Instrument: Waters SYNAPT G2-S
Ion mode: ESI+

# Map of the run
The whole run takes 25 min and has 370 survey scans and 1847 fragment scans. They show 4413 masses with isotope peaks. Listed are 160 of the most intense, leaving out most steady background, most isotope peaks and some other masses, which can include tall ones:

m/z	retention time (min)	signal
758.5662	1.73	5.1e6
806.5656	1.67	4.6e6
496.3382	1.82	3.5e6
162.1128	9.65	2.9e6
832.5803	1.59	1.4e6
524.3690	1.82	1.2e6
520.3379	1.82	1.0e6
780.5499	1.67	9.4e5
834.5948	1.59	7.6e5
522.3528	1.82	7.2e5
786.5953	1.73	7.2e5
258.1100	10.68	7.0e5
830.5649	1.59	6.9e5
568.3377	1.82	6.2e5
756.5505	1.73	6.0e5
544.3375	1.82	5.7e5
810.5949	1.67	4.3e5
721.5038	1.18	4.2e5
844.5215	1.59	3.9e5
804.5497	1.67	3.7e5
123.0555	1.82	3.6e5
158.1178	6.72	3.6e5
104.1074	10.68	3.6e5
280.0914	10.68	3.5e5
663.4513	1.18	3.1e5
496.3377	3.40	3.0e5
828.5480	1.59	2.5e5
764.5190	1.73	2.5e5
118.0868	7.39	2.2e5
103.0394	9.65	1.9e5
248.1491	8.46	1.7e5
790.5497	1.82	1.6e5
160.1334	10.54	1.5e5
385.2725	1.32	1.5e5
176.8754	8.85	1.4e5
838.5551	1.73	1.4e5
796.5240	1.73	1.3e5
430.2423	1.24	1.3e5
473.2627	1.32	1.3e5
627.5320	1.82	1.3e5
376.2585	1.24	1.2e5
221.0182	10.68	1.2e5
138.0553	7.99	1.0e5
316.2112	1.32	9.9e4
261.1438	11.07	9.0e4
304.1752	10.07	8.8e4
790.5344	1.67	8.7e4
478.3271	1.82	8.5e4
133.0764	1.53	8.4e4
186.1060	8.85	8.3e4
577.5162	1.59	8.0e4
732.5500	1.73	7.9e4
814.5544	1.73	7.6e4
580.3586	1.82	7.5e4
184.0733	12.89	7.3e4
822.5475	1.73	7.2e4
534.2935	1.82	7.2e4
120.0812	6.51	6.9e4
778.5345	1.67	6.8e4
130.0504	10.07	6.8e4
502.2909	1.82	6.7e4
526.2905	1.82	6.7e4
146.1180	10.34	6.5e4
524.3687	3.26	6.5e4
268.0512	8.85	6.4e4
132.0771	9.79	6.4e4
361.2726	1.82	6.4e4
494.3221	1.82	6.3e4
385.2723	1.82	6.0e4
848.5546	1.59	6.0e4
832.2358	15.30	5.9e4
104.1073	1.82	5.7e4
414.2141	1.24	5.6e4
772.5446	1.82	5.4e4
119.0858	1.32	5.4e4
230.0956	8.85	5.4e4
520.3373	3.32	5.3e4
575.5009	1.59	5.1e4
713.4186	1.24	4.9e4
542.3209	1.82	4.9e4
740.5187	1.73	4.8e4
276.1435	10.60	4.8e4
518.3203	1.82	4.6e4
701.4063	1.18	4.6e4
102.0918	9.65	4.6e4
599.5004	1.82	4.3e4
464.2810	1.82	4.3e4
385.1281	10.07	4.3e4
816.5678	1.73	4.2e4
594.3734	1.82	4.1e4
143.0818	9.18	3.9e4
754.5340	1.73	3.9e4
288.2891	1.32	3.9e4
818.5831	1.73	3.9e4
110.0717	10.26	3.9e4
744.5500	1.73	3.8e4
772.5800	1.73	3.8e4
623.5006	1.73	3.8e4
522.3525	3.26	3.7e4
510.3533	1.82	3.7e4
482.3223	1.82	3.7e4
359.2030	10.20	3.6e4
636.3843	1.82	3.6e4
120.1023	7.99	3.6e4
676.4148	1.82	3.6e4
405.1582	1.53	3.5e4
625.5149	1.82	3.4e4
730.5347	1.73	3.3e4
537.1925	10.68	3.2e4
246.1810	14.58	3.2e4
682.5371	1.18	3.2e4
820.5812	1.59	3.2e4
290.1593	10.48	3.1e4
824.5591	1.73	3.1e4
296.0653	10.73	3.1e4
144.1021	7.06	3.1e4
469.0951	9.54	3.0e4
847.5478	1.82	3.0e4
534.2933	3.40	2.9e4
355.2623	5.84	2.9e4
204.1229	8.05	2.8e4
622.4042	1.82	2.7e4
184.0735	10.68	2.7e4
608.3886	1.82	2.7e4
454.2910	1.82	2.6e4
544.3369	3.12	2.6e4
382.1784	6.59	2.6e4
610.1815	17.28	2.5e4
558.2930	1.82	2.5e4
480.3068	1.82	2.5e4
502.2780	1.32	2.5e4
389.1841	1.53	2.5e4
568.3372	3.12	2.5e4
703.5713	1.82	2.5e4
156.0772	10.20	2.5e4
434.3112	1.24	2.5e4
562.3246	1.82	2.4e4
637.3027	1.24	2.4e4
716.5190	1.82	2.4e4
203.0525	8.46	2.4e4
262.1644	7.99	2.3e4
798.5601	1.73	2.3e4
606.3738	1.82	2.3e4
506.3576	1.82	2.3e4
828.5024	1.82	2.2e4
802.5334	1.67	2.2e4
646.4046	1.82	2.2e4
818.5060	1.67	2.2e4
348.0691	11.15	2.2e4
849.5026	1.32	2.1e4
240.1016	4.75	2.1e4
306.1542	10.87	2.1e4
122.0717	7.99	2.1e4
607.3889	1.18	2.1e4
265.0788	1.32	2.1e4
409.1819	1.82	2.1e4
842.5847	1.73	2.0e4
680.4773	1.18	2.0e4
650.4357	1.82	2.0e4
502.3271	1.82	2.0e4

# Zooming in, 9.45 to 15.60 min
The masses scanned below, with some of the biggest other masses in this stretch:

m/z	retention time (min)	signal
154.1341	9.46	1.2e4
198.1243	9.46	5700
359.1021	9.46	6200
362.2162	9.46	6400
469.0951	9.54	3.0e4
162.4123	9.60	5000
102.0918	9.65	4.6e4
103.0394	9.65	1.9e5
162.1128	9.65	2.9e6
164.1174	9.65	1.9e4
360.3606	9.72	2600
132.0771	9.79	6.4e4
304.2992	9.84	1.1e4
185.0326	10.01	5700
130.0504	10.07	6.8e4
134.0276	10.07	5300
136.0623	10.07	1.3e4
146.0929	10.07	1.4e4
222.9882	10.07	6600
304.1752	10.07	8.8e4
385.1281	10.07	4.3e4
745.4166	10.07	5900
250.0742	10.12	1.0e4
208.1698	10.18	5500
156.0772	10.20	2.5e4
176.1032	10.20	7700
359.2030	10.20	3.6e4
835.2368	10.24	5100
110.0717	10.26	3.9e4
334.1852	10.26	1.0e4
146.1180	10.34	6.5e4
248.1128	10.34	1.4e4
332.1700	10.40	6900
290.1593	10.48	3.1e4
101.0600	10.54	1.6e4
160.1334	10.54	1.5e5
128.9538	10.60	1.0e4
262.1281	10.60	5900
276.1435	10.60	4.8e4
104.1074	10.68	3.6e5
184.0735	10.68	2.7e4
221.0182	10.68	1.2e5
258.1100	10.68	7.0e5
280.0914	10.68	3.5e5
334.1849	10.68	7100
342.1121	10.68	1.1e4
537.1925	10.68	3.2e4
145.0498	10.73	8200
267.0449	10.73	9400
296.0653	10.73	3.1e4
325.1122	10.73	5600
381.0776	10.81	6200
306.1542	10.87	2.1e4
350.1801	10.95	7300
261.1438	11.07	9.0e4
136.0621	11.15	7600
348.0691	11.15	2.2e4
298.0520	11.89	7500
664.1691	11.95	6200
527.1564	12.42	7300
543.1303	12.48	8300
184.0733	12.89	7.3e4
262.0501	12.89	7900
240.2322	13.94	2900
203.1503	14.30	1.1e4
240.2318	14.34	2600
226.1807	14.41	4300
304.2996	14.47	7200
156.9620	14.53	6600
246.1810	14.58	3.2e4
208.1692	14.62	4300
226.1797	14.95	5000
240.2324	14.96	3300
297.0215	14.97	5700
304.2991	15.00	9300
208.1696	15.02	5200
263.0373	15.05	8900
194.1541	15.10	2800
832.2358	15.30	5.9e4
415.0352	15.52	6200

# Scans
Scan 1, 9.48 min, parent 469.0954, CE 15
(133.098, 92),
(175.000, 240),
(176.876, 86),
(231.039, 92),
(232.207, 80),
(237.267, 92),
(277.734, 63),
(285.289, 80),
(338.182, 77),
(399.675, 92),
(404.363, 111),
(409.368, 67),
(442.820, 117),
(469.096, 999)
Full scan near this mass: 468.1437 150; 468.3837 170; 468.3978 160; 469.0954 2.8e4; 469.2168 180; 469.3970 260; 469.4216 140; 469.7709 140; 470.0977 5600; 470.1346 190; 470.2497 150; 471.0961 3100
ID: Reads as inorganic or metal-containing ion. This scan alone may not settle the call. Confidence 0.78.

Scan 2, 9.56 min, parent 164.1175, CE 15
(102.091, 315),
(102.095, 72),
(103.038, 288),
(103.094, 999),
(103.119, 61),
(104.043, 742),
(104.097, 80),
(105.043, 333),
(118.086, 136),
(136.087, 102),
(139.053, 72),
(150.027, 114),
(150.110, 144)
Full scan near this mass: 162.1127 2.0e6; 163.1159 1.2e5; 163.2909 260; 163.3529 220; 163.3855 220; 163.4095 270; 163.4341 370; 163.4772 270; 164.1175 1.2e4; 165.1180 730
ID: Tentative composition C7H16NO3+. The selected precursor is its M+2 isotope peak.

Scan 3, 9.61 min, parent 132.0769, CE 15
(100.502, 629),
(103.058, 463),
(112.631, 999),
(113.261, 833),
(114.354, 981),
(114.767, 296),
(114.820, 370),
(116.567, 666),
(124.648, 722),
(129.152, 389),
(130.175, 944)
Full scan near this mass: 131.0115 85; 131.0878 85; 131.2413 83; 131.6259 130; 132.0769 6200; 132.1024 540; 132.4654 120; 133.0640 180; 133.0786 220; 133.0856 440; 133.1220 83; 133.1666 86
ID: Tentative composition C4H10N3O2+. Much of the strong signal is not assigned to this ion.

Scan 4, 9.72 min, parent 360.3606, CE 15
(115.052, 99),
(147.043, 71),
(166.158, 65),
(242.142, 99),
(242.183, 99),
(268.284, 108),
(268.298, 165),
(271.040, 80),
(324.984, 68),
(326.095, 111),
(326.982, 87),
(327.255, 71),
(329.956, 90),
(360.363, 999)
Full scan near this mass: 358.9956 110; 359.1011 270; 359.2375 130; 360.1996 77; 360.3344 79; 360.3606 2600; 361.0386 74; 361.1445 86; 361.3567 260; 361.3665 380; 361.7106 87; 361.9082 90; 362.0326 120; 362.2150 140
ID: Tentative composition C25H46N+.

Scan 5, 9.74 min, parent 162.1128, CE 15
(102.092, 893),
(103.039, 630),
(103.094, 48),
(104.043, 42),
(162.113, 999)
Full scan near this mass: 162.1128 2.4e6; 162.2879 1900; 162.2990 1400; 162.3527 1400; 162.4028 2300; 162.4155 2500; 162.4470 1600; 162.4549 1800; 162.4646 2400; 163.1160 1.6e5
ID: Likely formula C7H16NO3 ([M]+, ion C7H16NO3+). Confidence 0.80.
Fragment ions: 102.092 = C5H12NO+ (C2H4O2 lost) | 103.039 = C4H7O3+ (C3H9N lost) | 162.113 = C7H16NO3+ precursor
Chance of each structure for C7H16NO3 [M]+: CC(=O)OC(O)C[N+](C)(C)C (in silico), p=0.14 | Carnitine, C[N+](C)(C)CC(O)CC(=O)O, p=0.12 | (2-hydroxy-3-methoxy-3-oxopropyl)-trimethylazanium, COC(=O)C(O)C[N+](C)(C)C, p=0.06 | something else, p=0.68

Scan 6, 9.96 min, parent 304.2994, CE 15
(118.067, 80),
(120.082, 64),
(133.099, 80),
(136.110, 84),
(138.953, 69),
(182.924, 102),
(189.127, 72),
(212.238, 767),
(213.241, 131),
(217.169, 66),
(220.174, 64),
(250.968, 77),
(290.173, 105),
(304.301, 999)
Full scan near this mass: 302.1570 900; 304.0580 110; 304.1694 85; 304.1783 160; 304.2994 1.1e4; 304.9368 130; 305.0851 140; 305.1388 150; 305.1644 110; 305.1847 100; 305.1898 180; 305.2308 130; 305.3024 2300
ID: [M]+ of C21H38N; a weak lead is Benzododecinium, CCCCCCCCCCCC[N+](C)(C)Cc1ccccc1 or something close to it. Confidence 0.57.
Fragment ions: 120.082 = C8H10N+ | 212.238 = C14H30N+ (C7H8 lost) | 304.301 = C21H38N+ precursor

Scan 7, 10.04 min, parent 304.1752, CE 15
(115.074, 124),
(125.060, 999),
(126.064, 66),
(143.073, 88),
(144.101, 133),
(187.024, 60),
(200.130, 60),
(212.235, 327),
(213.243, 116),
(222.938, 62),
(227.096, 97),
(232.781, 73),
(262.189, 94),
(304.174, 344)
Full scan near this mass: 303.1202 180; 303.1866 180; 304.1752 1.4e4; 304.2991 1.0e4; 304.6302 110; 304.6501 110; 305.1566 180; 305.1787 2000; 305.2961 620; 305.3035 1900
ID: By mass alone: 125.060 C7H9O2+. No formula scored well. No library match.

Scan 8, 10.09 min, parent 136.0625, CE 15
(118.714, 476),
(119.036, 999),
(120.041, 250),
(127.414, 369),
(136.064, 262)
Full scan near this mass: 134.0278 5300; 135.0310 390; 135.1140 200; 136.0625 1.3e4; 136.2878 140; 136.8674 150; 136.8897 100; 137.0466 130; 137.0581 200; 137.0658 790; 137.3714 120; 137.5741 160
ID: Ion formula C5H6N5+; adduct and structure open.

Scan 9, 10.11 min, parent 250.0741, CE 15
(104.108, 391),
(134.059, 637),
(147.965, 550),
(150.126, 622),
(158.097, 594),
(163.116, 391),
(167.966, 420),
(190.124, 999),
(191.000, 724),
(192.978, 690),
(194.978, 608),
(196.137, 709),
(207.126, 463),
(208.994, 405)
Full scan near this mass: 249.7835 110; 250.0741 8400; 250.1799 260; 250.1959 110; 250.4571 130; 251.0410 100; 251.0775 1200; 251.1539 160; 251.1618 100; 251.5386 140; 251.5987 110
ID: By mass alone: 158.097 C11H12N+, 104.108 C5H14NO+. Often a marker: 104.108 (choline); isomers are possible. No formula scored well. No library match.

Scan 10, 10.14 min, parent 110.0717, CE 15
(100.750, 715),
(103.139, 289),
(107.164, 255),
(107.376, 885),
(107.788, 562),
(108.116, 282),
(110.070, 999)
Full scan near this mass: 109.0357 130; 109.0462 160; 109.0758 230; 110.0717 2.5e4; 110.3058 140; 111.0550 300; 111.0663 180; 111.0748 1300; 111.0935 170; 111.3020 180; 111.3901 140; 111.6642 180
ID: Ion formula C5H8N3+; adduct and structure open. May be an in-source fragment. Much of the strong signal is not assigned to this ion.

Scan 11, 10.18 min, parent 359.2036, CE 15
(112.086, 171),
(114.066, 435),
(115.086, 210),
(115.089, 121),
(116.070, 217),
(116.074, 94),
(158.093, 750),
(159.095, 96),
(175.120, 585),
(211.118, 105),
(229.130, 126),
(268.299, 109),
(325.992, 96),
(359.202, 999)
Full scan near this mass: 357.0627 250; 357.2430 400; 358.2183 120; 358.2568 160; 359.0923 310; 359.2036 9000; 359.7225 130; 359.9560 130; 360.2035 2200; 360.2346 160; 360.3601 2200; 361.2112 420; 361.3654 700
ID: Likely formula C14H26N6O5 ([M+H]+, ion C14H27N6O5+). Confidence 0.86.
Fragment ions: 112.086 = C5H10N3+ | 114.066 = C4H8N3O+ | 116.070 = C5H10NO2+ | 158.093 = C6H12N3O2+ | 175.120 = C6H15N4O2+ | 211.118 = C9H15N4O2+ | 229.130 = C9H17N4O3+ | 359.202 = C14H27N6O5+ precursor

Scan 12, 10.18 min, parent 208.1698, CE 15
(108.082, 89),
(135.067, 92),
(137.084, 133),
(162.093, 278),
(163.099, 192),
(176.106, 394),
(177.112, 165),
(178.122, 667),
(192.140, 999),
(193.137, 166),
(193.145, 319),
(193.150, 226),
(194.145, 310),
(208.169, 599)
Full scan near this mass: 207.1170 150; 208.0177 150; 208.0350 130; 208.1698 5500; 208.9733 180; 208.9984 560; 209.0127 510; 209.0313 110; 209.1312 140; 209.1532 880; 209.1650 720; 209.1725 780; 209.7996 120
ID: By mass alone: 108.082 C7H10N+. No formula scored well. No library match.

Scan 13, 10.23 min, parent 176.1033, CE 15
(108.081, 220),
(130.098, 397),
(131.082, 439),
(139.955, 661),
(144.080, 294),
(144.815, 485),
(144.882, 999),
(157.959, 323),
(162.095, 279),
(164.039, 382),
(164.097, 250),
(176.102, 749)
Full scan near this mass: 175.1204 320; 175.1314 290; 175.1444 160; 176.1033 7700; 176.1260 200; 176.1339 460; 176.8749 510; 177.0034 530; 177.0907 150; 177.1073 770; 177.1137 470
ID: Ion formula C6H14N3O3+; adduct and structure open. This scan alone may not settle the call. Much of the strong signal is not assigned to this ion.

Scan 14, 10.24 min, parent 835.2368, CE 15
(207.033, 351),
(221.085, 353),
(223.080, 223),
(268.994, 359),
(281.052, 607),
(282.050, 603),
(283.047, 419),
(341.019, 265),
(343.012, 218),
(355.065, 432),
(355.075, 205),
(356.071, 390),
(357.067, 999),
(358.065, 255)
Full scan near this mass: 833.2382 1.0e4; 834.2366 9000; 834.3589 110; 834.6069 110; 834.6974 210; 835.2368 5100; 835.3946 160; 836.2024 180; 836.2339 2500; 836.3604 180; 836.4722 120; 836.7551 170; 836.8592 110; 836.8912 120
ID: Reads as siloxane background ion. Confidence 0.95.

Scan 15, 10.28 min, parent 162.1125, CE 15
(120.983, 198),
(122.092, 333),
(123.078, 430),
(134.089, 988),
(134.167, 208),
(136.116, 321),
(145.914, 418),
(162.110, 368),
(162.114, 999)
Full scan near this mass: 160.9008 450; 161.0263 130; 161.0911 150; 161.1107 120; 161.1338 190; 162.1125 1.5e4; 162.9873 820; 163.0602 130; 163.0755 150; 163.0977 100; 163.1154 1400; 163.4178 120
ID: Ion formula C7H16NO3+; adduct and structure open. This scan alone may not settle the call. Much of the strong signal is not assigned to this ion.

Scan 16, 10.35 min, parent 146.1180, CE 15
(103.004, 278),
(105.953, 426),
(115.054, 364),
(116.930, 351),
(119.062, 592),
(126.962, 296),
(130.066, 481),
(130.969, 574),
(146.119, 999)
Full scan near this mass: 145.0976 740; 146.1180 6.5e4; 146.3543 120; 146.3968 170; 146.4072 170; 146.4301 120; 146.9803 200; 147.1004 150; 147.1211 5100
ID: Tentative composition C7H16NO2+. This scan alone may not settle the call. Much of the strong signal is not assigned to this ion.

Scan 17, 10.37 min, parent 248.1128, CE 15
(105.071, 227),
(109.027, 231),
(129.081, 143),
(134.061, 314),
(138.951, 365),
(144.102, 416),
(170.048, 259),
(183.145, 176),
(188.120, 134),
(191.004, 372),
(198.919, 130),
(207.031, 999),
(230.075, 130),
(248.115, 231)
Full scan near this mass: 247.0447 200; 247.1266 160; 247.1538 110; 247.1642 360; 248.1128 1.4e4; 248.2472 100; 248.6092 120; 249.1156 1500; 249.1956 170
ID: Tentative composition C10H18NO6+. This scan alone may not settle the call. Much of the strong signal is not assigned to this ion.

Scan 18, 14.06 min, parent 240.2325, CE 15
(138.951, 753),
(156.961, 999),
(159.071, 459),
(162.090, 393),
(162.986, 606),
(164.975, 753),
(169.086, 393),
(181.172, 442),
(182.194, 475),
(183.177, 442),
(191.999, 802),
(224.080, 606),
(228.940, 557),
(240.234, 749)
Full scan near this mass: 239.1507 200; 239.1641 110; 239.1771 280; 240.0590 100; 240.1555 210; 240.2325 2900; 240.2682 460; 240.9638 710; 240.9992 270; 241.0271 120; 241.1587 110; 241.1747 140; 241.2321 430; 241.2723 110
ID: No formula scored well. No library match.

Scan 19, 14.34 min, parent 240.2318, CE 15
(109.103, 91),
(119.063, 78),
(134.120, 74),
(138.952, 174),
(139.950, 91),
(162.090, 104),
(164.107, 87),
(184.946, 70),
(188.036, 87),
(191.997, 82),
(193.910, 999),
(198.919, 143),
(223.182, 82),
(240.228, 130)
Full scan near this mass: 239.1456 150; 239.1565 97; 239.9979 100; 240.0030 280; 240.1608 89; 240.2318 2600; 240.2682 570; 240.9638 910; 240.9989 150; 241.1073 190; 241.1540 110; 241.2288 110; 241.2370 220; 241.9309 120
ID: By mass alone: 109.103 C8H13+. No formula scored well. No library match. The spectrum may be mixed.

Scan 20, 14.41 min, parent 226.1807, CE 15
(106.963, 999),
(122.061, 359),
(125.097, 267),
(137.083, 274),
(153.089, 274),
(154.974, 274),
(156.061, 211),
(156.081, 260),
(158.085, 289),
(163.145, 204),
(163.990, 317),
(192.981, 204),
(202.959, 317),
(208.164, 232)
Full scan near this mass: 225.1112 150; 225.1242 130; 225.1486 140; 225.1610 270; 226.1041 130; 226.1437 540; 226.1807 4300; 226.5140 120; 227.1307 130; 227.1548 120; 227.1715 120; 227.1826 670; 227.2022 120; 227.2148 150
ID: Tentative composition C13H24NO2+. This scan alone may not settle the call. Much of the strong signal is not assigned to this ion.

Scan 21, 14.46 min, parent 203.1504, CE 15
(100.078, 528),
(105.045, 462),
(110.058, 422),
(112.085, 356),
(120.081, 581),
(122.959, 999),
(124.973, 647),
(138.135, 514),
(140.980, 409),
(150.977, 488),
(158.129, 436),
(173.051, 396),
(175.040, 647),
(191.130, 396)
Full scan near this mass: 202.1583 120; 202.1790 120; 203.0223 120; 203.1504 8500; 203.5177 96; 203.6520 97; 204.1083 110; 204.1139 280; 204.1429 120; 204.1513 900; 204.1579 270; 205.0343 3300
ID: No formula scored well. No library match.

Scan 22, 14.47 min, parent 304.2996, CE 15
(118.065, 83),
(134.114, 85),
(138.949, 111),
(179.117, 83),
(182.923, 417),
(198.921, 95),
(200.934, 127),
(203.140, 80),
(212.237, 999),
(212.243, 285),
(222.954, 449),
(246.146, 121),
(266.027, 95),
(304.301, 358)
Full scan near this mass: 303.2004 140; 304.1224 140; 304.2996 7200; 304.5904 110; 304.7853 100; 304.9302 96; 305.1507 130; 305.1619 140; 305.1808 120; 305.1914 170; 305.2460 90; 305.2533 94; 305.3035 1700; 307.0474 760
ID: [M]+ of C21H38N; a weak lead is Benzododecinium, CCCCCCCCCCCC[N+](C)(C)Cc1ccccc1 or something close to it. Much of the strong signal is not assigned to this ion.

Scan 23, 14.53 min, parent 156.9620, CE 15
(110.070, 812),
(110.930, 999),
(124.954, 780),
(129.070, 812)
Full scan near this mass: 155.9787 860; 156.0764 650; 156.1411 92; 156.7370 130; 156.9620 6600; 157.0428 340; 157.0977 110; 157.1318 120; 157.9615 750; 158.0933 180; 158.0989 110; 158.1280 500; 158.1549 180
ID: Tentative composition C2H5O4S2+. This scan alone may not settle the call. Much of the strong signal is not assigned to this ion.

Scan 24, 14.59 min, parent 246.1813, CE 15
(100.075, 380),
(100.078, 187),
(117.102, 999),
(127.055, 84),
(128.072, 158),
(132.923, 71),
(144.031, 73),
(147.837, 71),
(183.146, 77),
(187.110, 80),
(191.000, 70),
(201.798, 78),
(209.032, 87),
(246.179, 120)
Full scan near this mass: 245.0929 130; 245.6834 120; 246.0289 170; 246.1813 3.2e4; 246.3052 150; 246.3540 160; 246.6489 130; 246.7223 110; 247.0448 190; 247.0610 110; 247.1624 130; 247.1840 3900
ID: By mass alone: 117.102 C5H13N2O+. No formula scored well. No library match.

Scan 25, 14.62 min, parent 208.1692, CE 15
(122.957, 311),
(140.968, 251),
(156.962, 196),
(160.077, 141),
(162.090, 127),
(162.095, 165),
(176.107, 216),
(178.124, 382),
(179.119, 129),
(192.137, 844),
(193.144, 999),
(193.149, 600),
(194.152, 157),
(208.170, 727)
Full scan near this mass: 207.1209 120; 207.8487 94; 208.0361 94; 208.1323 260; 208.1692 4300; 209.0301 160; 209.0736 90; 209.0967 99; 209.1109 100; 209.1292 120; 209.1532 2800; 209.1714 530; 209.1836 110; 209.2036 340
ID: Tentative composition C13H22NO+. Much of the strong signal is not assigned to this ion.

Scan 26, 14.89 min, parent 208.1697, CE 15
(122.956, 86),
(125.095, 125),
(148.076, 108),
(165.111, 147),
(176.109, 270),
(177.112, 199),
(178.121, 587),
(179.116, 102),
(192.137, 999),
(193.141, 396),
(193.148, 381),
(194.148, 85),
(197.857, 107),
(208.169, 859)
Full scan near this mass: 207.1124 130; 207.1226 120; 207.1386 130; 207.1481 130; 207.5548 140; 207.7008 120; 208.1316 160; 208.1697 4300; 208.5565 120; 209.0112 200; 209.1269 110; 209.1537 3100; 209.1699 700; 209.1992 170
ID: Tentative composition C13H22NO+. This scan alone may not settle the call.

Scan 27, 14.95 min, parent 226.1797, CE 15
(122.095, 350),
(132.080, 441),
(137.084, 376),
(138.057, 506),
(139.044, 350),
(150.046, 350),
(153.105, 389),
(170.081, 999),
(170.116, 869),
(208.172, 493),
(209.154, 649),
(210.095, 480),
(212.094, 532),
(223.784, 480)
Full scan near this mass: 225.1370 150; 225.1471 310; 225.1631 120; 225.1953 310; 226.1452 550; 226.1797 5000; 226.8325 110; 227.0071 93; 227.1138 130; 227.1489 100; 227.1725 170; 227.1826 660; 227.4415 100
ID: Ion formula C13H24NO2+; adduct and structure open. Much of the strong signal is not assigned to this ion.

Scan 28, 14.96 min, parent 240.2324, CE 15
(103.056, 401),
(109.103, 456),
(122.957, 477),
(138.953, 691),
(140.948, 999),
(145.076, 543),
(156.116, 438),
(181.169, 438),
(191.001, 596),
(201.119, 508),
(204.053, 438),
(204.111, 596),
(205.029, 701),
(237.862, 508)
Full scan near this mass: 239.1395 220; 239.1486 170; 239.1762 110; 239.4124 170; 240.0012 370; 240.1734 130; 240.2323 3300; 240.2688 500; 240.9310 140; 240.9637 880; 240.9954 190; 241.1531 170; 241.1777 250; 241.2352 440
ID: No formula scored well. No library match.

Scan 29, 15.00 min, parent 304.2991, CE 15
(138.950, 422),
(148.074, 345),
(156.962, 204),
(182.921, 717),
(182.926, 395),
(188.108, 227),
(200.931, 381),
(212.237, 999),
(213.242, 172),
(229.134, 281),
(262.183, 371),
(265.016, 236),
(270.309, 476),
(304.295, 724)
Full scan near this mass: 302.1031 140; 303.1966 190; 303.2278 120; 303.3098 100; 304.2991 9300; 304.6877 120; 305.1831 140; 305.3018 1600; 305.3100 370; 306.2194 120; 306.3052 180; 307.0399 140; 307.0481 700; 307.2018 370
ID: [M]+ of C21H38N; a weak lead is Benzododecinium, CCCCCCCCCCCC[N+](C)(C)Cc1ccccc1 or something close to it. Much of the strong signal is not assigned to this ion.

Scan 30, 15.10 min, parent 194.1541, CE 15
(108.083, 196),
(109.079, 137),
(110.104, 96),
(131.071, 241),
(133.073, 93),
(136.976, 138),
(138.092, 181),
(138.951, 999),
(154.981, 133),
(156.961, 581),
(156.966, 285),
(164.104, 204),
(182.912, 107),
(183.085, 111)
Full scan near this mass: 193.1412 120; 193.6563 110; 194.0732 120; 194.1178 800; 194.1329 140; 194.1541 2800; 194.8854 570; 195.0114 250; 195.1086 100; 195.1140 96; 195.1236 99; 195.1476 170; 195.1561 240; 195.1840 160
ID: No formula scored well. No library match. The spectrum may be mixed.

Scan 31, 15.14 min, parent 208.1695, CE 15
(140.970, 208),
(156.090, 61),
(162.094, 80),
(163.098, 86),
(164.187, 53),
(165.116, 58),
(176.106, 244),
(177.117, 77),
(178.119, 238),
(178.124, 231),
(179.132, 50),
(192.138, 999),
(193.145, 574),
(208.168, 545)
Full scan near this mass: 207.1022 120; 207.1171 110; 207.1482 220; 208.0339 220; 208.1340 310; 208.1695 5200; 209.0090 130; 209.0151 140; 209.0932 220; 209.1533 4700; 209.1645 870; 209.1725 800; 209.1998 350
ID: Likely formula C13H21NO ([M+H]+, ion C13H22NO+). This scan alone may not settle the call. Confidence 0.74.
Fragment ions: 178.124 = C11H16NO+ (C2H6 lost) | 192.138 = C12H18NO+ (CH4 lost) | 193.145 = C12H19NO+• | 208.168 = C13H22NO+ precursor
Chance of each structure for C13H21NO [M+H]+: CC(C)(C)c1cccc(C(C)(C)CO)n1 (in silico), p=0.04 | 2,6-ditert-butyl-1H-pyridin-4-one, CC(C)(C)c1cc(=O)cc(C(C)(C)C)[nH]1, p=0.03 | 3,6-ditert-butyl-1H-pyridin-2-one, CC(C)(C)c1ccc(C(C)(C)C)c(=O)[nH]1, p=0.03 | something else, p=0.90

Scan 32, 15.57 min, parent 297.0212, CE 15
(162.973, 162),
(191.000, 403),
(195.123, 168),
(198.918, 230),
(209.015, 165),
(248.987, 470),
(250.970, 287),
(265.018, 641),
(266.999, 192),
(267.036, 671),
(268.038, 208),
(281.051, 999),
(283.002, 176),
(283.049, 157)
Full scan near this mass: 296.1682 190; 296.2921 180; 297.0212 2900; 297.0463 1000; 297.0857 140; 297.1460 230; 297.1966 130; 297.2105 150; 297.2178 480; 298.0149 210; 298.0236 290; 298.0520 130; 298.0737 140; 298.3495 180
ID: No formula scored well. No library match. The spectrum may be mixed.

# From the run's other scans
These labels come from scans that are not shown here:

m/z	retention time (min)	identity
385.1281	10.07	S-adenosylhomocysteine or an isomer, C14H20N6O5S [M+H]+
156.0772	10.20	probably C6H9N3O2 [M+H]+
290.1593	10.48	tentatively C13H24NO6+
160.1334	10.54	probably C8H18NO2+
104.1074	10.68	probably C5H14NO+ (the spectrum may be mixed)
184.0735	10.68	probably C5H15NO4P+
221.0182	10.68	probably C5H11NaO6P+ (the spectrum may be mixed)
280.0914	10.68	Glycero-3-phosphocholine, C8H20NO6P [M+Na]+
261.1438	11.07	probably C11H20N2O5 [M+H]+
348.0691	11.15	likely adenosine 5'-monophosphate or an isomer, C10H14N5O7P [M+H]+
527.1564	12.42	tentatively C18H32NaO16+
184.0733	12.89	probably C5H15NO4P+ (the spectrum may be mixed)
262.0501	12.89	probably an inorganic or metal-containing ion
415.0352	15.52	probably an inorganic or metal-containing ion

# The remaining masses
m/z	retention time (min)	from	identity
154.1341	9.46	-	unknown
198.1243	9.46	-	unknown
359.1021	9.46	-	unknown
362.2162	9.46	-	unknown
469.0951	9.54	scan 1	probably an inorganic or metal-containing ion
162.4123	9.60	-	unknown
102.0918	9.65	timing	probably an in-source fragment of the molecule that gives 162.1128 (C7H16NO3)
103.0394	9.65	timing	probably an in-source fragment of the molecule that gives 162.1128 (C7H16NO3)
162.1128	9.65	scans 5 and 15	probably C7H16NO3 [M]+
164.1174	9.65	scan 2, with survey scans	probably an isotope peak of 162.1128
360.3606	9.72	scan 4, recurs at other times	tentatively C25H46N+ (perhaps background, or a peak's tail)
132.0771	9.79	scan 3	tentatively C4H10N3O2+ (the spectrum may be mixed)
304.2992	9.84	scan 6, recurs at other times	tentatively Benzododecinium or an isomer, C21H38N [M]+, usually a lab contaminant (perhaps background, or a peak's tail)
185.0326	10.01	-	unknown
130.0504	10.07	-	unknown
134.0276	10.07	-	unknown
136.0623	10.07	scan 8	probably C5H6N5+
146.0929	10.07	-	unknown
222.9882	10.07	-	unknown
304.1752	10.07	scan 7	unknown
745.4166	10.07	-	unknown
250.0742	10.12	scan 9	unknown
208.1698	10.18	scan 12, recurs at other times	unknown (perhaps background, or a peak's tail)
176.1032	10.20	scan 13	probably C6H14N3O3+ (the spectrum may be mixed)
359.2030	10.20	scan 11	probably C14H26N6O5 [M+H]+
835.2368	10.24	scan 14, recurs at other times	probably a siloxane background ion (perhaps background, or a peak's tail)
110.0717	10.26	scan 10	probably C5H8N3+ (the spectrum may be mixed)
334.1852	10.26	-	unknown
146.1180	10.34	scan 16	tentatively C7H16NO2+ (the spectrum may be mixed)
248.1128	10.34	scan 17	tentatively C10H18NO6+ (the spectrum may be mixed)
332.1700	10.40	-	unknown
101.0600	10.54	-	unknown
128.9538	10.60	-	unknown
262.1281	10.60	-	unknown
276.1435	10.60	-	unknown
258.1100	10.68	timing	probably [M+H]+ of the molecule that gives 280.0914 (Glycero-3-phosphocholine)
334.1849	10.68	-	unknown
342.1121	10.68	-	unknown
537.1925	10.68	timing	probably [2M+Na]+ of the molecule that gives 280.0914 (Glycero-3-phosphocholine)
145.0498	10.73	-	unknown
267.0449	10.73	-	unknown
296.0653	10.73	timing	probably [M+K]+ of the molecule that gives 280.0914 (Glycero-3-phosphocholine)
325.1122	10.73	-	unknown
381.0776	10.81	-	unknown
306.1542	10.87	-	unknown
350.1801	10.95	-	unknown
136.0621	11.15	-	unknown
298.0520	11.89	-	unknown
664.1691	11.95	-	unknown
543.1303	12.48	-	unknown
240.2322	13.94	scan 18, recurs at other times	unknown (perhaps background, or a peak's tail)
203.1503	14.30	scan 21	unknown
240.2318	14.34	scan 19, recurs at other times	unknown (perhaps background, or a peak's tail)
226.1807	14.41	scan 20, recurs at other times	tentatively C13H24NO2+ (the spectrum may be mixed) (perhaps background, or a peak's tail)
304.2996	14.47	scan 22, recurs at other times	tentatively Benzododecinium or an isomer, C21H38N [M]+ (the spectrum may be mixed), usually a lab contaminant (perhaps background, or a peak's tail)
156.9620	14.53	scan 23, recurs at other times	tentatively C2H5O4S2+ (the spectrum may be mixed) (perhaps background, or a peak's tail)
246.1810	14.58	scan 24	unknown
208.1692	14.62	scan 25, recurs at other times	tentatively C13H22NO+ (the spectrum may be mixed) (perhaps background, or a peak's tail)
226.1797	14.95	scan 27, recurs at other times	probably C13H24NO2+ (the spectrum may be mixed) (perhaps background, or a peak's tail)
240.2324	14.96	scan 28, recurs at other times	unknown (perhaps background, or a peak's tail)
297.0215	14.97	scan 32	unknown
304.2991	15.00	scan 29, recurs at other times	tentatively Benzododecinium or an isomer, C21H38N [M]+ (the spectrum may be mixed), usually a lab contaminant (perhaps background, or a peak's tail)
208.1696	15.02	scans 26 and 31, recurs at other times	probably C13H21NO [M+H]+ (perhaps background, or a peak's tail)
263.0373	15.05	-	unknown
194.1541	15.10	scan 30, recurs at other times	unknown (perhaps background, or a peak's tail)
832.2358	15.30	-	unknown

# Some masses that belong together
- At 9.65 min, 3 masses probably come from one molecule, C7H16NO3: 162.1128 [M]+, 102.0918 fragment and 103.0394 fragment.
- At 10.68 min, 4 masses probably come from one molecule, Glycero-3-phosphocholine (C8H20NO6P): 280.0914 [M+Na]+, 258.1100 [M+H]+, 296.0653 [M+K]+ and 537.1925 [2M+Na]+.